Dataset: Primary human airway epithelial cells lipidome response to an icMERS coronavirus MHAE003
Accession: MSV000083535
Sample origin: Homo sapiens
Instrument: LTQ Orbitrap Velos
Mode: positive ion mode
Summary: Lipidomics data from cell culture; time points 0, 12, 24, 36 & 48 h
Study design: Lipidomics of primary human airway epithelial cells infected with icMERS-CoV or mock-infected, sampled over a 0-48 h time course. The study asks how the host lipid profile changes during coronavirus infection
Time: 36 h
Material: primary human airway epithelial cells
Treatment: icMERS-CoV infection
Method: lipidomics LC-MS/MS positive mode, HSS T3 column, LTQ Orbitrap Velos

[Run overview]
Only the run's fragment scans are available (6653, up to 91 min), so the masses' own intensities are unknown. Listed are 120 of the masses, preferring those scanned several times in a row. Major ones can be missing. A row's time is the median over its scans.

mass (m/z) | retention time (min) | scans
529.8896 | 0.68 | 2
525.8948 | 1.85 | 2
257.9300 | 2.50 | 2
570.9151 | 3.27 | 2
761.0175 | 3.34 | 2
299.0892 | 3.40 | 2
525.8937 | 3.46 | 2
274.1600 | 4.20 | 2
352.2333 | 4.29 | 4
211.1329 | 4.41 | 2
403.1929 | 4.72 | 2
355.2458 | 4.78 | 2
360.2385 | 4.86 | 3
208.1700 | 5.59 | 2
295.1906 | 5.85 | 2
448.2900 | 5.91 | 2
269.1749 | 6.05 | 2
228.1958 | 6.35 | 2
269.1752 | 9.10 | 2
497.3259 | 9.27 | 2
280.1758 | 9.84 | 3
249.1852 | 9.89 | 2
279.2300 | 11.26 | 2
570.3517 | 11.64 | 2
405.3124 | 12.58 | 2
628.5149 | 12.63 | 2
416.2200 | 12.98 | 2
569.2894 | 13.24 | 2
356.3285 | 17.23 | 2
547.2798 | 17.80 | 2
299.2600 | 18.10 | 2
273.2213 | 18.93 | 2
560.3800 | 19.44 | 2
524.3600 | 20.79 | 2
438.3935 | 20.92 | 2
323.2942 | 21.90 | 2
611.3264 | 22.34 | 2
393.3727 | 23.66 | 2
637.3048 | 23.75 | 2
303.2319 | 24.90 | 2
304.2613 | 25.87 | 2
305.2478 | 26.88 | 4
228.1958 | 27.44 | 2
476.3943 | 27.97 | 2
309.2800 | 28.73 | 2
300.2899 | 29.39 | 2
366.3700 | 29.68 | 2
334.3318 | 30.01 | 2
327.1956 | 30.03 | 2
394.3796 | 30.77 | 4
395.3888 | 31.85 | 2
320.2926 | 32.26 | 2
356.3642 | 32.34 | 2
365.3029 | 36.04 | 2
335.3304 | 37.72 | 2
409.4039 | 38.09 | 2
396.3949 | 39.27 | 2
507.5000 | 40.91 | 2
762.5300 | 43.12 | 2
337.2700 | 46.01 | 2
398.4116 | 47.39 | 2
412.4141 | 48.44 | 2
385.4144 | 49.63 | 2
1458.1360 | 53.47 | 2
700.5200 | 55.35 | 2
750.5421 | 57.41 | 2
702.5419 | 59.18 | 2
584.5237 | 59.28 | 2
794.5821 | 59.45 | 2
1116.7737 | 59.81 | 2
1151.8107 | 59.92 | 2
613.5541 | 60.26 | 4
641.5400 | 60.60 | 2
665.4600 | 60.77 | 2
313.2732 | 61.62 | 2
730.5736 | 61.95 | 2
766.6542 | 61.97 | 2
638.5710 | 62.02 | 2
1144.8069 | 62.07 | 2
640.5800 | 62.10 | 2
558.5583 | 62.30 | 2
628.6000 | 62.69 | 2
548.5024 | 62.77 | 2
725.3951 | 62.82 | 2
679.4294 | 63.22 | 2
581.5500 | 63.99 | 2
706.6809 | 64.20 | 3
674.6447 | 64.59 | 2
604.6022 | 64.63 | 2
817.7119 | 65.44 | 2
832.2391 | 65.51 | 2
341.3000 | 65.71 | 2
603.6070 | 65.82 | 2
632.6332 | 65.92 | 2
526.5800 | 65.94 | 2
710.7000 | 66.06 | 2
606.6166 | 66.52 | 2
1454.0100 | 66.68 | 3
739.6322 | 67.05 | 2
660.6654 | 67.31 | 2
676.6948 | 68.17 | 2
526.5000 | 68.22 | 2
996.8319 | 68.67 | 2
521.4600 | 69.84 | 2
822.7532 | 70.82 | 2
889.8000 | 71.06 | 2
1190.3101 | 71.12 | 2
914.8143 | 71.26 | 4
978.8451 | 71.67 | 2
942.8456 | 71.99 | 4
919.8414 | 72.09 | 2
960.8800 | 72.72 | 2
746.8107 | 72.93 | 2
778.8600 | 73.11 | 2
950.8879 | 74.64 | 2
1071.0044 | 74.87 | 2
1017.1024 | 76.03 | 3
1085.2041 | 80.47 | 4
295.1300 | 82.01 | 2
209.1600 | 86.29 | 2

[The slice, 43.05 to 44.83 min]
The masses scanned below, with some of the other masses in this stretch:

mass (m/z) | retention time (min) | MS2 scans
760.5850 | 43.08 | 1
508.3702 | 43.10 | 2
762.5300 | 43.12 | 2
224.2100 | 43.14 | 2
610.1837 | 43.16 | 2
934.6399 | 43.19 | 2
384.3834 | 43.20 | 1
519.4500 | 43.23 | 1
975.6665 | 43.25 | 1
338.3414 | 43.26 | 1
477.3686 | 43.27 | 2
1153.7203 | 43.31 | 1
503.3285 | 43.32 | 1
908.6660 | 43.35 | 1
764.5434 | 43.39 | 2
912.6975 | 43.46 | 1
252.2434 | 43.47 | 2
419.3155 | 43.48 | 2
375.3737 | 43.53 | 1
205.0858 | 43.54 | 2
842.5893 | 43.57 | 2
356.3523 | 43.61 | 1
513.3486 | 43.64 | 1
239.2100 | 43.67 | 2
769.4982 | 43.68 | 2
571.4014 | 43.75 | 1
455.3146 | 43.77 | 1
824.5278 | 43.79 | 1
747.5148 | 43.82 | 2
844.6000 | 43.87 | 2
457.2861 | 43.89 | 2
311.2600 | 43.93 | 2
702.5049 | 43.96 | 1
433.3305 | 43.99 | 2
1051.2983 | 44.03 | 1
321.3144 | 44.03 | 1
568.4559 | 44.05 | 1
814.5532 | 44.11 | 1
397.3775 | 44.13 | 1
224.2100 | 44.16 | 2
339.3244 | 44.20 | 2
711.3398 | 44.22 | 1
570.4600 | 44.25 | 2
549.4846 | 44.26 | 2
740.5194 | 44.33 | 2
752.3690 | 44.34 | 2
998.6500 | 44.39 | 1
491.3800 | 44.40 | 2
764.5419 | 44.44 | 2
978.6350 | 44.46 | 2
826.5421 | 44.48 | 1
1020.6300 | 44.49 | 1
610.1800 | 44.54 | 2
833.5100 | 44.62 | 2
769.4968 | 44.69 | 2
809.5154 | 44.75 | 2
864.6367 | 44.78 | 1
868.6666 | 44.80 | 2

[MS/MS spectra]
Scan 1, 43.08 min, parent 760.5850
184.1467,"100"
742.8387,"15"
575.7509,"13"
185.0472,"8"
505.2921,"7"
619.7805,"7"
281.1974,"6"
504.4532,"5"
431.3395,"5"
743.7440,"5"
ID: Best ion formula, uncertain: C42H83NO8P+. Confidence 0.88.
Peak formulas, by exact mass: 504.4532 = C29H63NO3P+ | 505.2921 = C25H46O8P+

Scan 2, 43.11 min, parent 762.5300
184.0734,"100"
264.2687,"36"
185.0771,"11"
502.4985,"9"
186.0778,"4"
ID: Ion C40H77NO10P+, likely [M+H]+ of C40H76NO10P; structure open. Confidence 0.94. Class: Glycerophospholipids.
Peak formulas, by exact mass: 184.0734 = C5H15NO4P+ | 264.2687 = C18H34N+ | 502.4985 = C34H64NO+

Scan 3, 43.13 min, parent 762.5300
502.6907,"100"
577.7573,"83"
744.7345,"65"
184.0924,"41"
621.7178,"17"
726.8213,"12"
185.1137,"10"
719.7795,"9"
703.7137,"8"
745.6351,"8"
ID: Composition C40H77NO10P+; not identified further. A better scan would help confirm this. Much of the strong signal is not assigned to this ion.

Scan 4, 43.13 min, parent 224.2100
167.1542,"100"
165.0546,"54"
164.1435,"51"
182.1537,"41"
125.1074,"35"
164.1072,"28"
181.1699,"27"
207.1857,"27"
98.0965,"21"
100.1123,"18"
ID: Best ion formula, uncertain: C13H26N3+. This spectrum alone may not be enough to confirm it. Confidence 0.79.
Peak formulas, by exact mass: 98.0965 = C6H12N+ | 100.1123 = C6H14N+ | 125.1074 = C7H13N2+ (loss of C6H13N) | 164.1435 = C11H18N+ (loss of C2H8N2) | 167.1542 = C10H19N2+ (loss of C3H7N) | 181.1699 = C11H21N2+ (loss of C2H5N) | 207.1857 = C13H23N2+ (loss of NH3)

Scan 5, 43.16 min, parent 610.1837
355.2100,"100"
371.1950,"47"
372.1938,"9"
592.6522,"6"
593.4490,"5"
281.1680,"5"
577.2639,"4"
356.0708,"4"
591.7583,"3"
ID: Reads as siloxane background ion. A better scan would help confirm this. Confidence 0.93.

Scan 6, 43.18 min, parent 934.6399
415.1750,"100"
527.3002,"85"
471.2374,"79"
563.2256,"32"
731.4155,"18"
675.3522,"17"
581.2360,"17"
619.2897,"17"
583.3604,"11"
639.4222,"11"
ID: [M+NH4]+ of C56H84O10; best candidate, uncertain: CC(C)(C)c1cc(CCC(=O)OCC(CO)(COC(=O)CCc2cc(C(C)(C)C)c(O)c(C(C)(C)C)c2)COC(=O)CCc2cc(C(C)(C)C)c(O)c(C(C)(C)C)c2)cc(C(C)(C)C)c1O. Confidence 0.69.
Chance of each structure for C56H84O10 [M+NH4]+: CC(C)(C)c1cc(CCC(=O)OCC(CO)(COC(=O)CCc2cc(C(C)(C)C)c(O)c(C(C)(C)C)c2)COC(=O)CCc2cc(C(C)(C)C)c(O)c(C(C)(C)C)c2)cc(C(C)(C)C)c1O (69%) | other (31%)
Peak formulas, by exact mass: 415.1750 = C23H27O7+ | 471.2374 = C27H35O7+ | 527.3002 = C31H43O7+ | 581.2360 = C32H37O10+ | 583.3604 = C35H51O7+ | 639.4222 = C39H59O7+

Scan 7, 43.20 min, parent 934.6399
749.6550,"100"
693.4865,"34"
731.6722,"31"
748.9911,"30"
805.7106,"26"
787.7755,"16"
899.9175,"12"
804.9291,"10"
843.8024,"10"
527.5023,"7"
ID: Best ion formula, uncertain: C56H88NO10+. A better scan would help confirm this. Confidence 0.80.
Peak formulas, by exact mass: 527.5023 = C33H67O4+ | 693.4865 = C39H67NO9+• | 749.6550 = C54H85O+

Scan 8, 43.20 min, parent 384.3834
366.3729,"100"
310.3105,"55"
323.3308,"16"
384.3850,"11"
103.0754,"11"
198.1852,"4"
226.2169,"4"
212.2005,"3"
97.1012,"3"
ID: Tentatively the lipid NAE 22:0 (C24H49NO2, [M+H]+). Confidence 0.52.
Peak formulas, by exact mass: 103.0754 = C5H11O2+ | 310.3105 = C20H40NO+ (loss of C4H10O) | 323.3308 = C22H43O+ (loss of C2H7NO) | 366.3729 = C24H48NO+ (loss of H2O) | 384.3850 = C24H50NO2+ precursor

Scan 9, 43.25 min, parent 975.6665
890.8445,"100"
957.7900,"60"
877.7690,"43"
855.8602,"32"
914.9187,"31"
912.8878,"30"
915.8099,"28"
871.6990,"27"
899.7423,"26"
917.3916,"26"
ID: Best ion formula, uncertain: C58H91N2O10+. Another ion of the same compound would help confirm this. Much of the strong signal is not assigned to this ion.

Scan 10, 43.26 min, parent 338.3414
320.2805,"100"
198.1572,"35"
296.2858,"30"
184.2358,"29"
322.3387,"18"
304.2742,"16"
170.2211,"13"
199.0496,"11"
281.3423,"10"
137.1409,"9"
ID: Best ion formula, uncertain: C22H44NO+. A better scan would help confirm this. Much of the strong signal is not assigned to this ion.

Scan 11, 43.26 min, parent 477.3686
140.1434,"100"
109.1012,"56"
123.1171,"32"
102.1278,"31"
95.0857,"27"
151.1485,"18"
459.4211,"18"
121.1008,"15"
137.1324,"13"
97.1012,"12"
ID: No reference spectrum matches. Candidate ion formulas, none certain: C28H49N2O4+ 0.47. Low-mass fragments fit 151.1485 C11H19+, 140.1434 C9H18N+, 137.1324 C10H17+, 123.1171 C9H15+, 121.1008 C9H13+, 109.1012 C8H13+, 102.1278 C6H16N+, 97.1012 C7H13+, 95.0857 C7H11+.

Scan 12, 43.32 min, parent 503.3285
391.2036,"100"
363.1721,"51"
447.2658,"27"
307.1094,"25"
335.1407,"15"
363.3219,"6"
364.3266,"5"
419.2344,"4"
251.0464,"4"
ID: [M+H]+ of C30H47O4P; best candidate, uncertain: bis(2,4-ditert-butylphenyl) ethyl phosphate, CCOP(=O)(Oc1ccc(C(C)(C)C)cc1C(C)(C)C)Oc1ccc(C(C)(C)C)cc1C(C)(C)C. Confidence 0.65.
Chance of each structure for C30H47O4P [M+H]+: bis(2,4-ditert-butylphenyl) ethyl phosphate, CCOP(=O)(Oc1ccc(C(C)(C)C)cc1C(C)(C)C)Oc1ccc(C(C)(C)C)cc1C(C)(C)C (65%) | other (35%)
Peak formulas, by exact mass: 307.1094 = C16H20O4P+ | 335.1407 = C18H24O4P+ | 363.1721 = C20H28O4P+ | 391.2036 = C22H32O4P+ | 447.2658 = C26H40O4P+ (loss of C4H8)

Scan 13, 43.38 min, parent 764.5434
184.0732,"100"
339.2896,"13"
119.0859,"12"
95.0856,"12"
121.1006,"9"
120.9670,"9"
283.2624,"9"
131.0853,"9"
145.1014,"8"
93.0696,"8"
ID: Best ion formula, uncertain: C40H79NO10P+. Confidence 0.57.
Peak formulas, by exact mass: 93.0696 = C7H9+ | 95.0856 = C7H11+ | 119.0859 = C9H11+ | 121.1006 = C9H13+ | 131.0853 = C10H11+ | 145.1014 = C11H13+ | 184.0732 = C5H15NO4P+ | 283.2624 = C18H35O2+ | 339.2896 = C21H39O3+

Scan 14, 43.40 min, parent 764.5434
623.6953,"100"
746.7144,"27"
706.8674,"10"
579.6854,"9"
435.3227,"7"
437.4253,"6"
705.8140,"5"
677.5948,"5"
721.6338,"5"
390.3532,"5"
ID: Best ion formula, uncertain: C40H79NO10P+. Much of the strong signal is not assigned to this ion.

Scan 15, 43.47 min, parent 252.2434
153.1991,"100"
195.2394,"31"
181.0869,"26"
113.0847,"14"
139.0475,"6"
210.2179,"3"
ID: Composition C15H30N3+; not identified further. A better scan would help confirm this. Much of the strong signal is not assigned to this ion.

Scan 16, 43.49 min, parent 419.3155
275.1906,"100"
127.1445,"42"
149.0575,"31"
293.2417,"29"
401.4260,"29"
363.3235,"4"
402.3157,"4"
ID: Composition C26H43O4+; not identified further. A better scan would help confirm this. Much of the strong signal is not assigned to this ion.

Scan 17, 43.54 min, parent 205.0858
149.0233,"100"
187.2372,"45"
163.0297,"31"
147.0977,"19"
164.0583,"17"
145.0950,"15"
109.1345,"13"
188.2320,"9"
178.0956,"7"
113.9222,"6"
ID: Composition C12H13O3+; not identified further. Much of the strong signal is not assigned to this ion.

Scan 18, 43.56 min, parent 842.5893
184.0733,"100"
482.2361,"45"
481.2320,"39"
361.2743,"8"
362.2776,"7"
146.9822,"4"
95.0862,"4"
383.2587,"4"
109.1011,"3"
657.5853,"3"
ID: Likely the lipid PS 40:3 (C46H84NO10P, [M+H]+). Confidence 0.78.
Peak formulas, by exact mass: 95.0862 = C7H11+ | 184.0733 = C5H15NO4P+ | 361.2743 = C23H37O3+

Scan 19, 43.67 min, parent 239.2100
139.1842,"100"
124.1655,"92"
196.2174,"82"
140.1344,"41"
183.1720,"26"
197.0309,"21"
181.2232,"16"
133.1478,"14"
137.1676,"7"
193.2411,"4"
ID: Composition C14H27N2O+; not identified further. A better scan would help confirm this. Much of the strong signal is not assigned to this ion.

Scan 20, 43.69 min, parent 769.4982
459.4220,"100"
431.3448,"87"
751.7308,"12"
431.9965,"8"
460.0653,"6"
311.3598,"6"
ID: Best ion formula, uncertain: C40H75NaO10P+. Another ion of the same compound would help confirm this. Confidence 0.71.
Peak formulas, by exact mass: 459.4220 = C31H55O2+

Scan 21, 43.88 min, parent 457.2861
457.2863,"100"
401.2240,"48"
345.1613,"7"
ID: Best ion formula, uncertain: C28H42O3P+. A better scan would help confirm this. Confidence 0.69.
Peak formulas, by exact mass: 345.1613 = C20H26O3P+ | 401.2240 = C24H34O3P+ (loss of C4H8) | 457.2863 = C28H42O3P+ precursor

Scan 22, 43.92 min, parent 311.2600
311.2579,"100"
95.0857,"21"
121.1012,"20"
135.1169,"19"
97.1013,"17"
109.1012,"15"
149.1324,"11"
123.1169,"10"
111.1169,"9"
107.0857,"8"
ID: Composition C19H35O3+; not identified further. Confidence 1.00.
Peak formulas, by exact mass: 95.0857 = C7H11+ | 97.1013 = C7H13+ | 107.0857 = C8H11+ | 109.1012 = C8H13+ | 111.1169 = C8H15+ | 121.1012 = C9H13+ | 123.1169 = C9H15+ | 135.1169 = C10H15+ | 149.1324 = C11H17+ | 311.2579 = C19H35O3+ precursor

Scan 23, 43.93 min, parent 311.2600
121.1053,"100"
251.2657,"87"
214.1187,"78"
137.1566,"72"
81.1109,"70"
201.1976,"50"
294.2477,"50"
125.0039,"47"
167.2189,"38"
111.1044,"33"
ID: Composition C19H35O3+; not identified further. A better scan would help confirm this. Much of the strong signal is not assigned to this ion.

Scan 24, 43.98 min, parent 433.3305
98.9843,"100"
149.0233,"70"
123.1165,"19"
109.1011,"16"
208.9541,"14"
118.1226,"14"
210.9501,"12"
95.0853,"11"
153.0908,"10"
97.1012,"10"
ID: Best ion formula, uncertain: C27H45O4+.

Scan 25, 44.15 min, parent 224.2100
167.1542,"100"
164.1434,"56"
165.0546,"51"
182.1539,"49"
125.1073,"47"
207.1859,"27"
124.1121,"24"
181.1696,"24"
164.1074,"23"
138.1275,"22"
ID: Best ion formula, uncertain: C13H26N3+. This spectrum alone may not be enough to confirm it. Confidence 0.79.
Peak formulas, by exact mass: 124.1121 = C8H14N+ | 125.1073 = C7H13N2+ (loss of C6H13N) | 138.1275 = C9H16N+ (loss of C4H10N2) | 164.1434 = C11H18N+ (loss of C2H8N2) | 167.1542 = C10H19N2+ (loss of C3H7N) | 181.1696 = C11H21N2+ (loss of C2H5N) | 207.1859 = C13H23N2+ (loss of NH3)

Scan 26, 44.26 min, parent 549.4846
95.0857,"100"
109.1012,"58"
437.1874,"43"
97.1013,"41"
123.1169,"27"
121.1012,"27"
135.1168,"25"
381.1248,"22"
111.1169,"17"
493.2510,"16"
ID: Best ion formula, uncertain: C35H65O4+.
Peak formulas, by exact mass: 95.0857 = C7H11+ | 97.1013 = C7H13+ | 109.1012 = C8H13+ | 111.1169 = C8H15+ | 121.1012 = C9H13+ | 123.1169 = C9H15+ | 135.1168 = C10H15+

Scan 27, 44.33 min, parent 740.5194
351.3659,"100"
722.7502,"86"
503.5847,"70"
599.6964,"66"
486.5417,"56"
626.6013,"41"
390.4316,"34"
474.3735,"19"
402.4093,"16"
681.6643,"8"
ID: Composition C41H75NO8P+; not identified further. A better scan would help confirm this. Much of the strong signal is not assigned to this ion.

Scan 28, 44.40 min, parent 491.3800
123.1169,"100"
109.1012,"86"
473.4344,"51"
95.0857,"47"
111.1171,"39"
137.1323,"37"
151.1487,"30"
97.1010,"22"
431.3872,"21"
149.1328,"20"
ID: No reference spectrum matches. No confident formula. Low-mass fragments fit 151.1487 C11H19+, 149.1328 C11H17+, 137.1323 C10H17+, 123.1169 C9H15+, 111.1171 C8H15+, 109.1012 C8H13+, 97.1010 C7H13+, 95.0857 C7H11+.

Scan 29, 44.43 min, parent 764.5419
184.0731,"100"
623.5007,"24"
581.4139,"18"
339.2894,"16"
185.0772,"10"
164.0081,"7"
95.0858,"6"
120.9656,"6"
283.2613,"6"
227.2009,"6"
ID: Best ion formula, uncertain: C40H79NO10P+. A better scan would help confirm this. Confidence 0.73.
Peak formulas, by exact mass: 95.0858 = C7H11+ | 184.0731 = C5H15NO4P+ | 227.2009 = C14H27O2+ | 283.2613 = C18H35O2+ | 339.2894 = C21H39O3+ | 623.5007 = C34H72O7P+

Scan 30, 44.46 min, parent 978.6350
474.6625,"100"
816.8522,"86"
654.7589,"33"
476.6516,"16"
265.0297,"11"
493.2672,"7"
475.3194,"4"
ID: Composition C50H92NO17+; not identified further. A better scan would help confirm this. Much of the strong signal is not assigned to this ion.

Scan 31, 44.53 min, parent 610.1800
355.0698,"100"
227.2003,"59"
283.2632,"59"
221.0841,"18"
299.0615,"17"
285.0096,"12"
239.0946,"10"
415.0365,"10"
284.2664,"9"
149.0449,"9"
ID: Reads as siloxane background ion. Confidence 0.95.

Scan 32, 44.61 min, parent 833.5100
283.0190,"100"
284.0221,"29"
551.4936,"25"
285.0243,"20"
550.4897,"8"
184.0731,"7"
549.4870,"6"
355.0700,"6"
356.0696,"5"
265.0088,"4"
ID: Best ion formula, uncertain: C41H79NaO13P+. Confidence 0.54.
Peak formulas, by exact mass: 265.0088 = C6H11NaO8P+ | 283.0190 = C6H13NaO9P+

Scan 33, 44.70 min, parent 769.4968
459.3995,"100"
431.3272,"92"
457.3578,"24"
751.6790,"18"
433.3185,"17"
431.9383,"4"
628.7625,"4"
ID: Best ion formula, uncertain: C40H75NaO10P+.
Peak formulas, by exact mass: 459.3995 = C27H56O3P+

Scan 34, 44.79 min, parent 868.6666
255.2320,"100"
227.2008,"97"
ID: Best ion formula, uncertain: C46H94NO13+. A better scan would help confirm this. Confidence 0.70.
Chance of each structure for C46H90O13 [M+NH4]+: CCCCCCCCCCCCCC(=O)OCCOCCOCCOCCOCCOCCOCCOCCOCCOCCOC(=O)CCCCCCCCCCC (in silico) (14%) | other (86%)
Peak formulas, by exact mass: 227.2008 = C14H27O2+ | 255.2320 = C16H31O2+

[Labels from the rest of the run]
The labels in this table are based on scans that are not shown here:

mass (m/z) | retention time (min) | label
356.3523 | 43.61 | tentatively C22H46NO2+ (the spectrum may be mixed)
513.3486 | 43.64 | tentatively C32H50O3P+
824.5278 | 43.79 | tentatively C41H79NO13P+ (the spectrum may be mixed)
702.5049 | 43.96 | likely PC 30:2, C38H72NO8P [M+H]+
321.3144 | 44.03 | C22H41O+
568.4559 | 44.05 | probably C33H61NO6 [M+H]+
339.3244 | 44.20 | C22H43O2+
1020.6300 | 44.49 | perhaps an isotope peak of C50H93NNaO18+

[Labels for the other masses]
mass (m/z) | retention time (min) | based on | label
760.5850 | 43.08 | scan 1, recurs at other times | tentatively C42H83NO8P+ (perhaps background, or a peak's tail)
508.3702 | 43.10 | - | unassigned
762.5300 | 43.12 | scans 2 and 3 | probably C40H76NO10P [M+H]+
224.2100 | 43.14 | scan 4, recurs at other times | tentatively C13H26N3+ (perhaps background, or a peak's tail)
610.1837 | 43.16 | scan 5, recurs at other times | probably a siloxane background ion (perhaps background, or a peak's tail)
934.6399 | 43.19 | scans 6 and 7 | tentatively CC(C)(C)c1cc(CCC(=O)OCC(CO)(COC(=O)CCc2cc(C(C)(C)C)c(O)c(C(C)(C)C)c2)COC(=O)CCc2cc(C(C)(C)C)c(O)c(C(C)(C)C)c2)cc(C(C)(C)C)c1O, C56H84O10 [M+NH4]+, usually a lab contaminant
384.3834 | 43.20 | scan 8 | tentatively NAE 22:0, C24H49NO2 [M+H]+
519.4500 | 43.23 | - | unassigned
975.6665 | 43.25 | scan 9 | tentatively C58H91N2O10+ (the spectrum may be mixed)
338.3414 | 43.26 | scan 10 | tentatively C22H44NO+ (the spectrum may be mixed)
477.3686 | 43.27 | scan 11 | unassigned
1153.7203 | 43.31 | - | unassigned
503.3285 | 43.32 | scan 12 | tentatively bis(2,4-ditert-butylphenyl) ethyl phosphate, C30H47O4P [M+H]+, usually a lab contaminant
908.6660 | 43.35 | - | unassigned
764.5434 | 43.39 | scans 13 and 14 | tentatively C40H79NO10P+
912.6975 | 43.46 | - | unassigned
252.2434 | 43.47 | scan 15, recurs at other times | probably C15H30N3+ (the spectrum may be mixed) (perhaps background, or a peak's tail)
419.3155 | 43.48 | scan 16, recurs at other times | probably C26H43O4+ (the spectrum may be mixed) (perhaps background, or a peak's tail)
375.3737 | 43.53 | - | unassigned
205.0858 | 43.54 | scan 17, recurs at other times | probably C12H13O3+ (the spectrum may be mixed) (perhaps background, or a peak's tail)
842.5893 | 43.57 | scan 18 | likely PS 40:3, C46H84NO10P [M+H]+
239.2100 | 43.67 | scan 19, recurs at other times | probably C14H27N2O+ (the spectrum may be mixed) (perhaps background, or a peak's tail)
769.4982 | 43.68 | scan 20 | tentatively C40H75NaO10P+
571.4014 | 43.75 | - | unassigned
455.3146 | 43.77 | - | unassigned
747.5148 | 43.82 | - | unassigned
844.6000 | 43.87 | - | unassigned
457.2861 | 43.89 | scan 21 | tentatively C28H42O3P+
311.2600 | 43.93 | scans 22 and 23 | C19H35O3+
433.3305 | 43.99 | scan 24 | tentatively C27H45O4+
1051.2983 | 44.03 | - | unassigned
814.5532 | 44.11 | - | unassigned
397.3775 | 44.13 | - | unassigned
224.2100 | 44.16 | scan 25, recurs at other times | tentatively C13H26N3+ (perhaps background, or a peak's tail)
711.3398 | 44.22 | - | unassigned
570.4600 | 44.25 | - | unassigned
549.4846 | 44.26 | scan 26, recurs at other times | tentatively C35H65O4+ (perhaps background, or a peak's tail)
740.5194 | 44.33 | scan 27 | probably C41H75NO8P+ (the spectrum may be mixed)
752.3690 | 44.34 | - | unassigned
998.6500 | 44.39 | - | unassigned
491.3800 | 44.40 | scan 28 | unassigned
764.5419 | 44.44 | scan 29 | tentatively C40H79NO10P+
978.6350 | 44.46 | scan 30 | probably C50H92NO17+ (the spectrum may be mixed)
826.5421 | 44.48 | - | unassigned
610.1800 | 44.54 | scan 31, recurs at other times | probably a siloxane background ion (perhaps background, or a peak's tail)
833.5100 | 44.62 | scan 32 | tentatively C41H79NaO13P+
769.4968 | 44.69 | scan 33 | tentatively C40H75NaO10P+
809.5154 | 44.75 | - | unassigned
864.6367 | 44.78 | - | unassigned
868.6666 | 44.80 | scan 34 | tentatively C46H94NO13+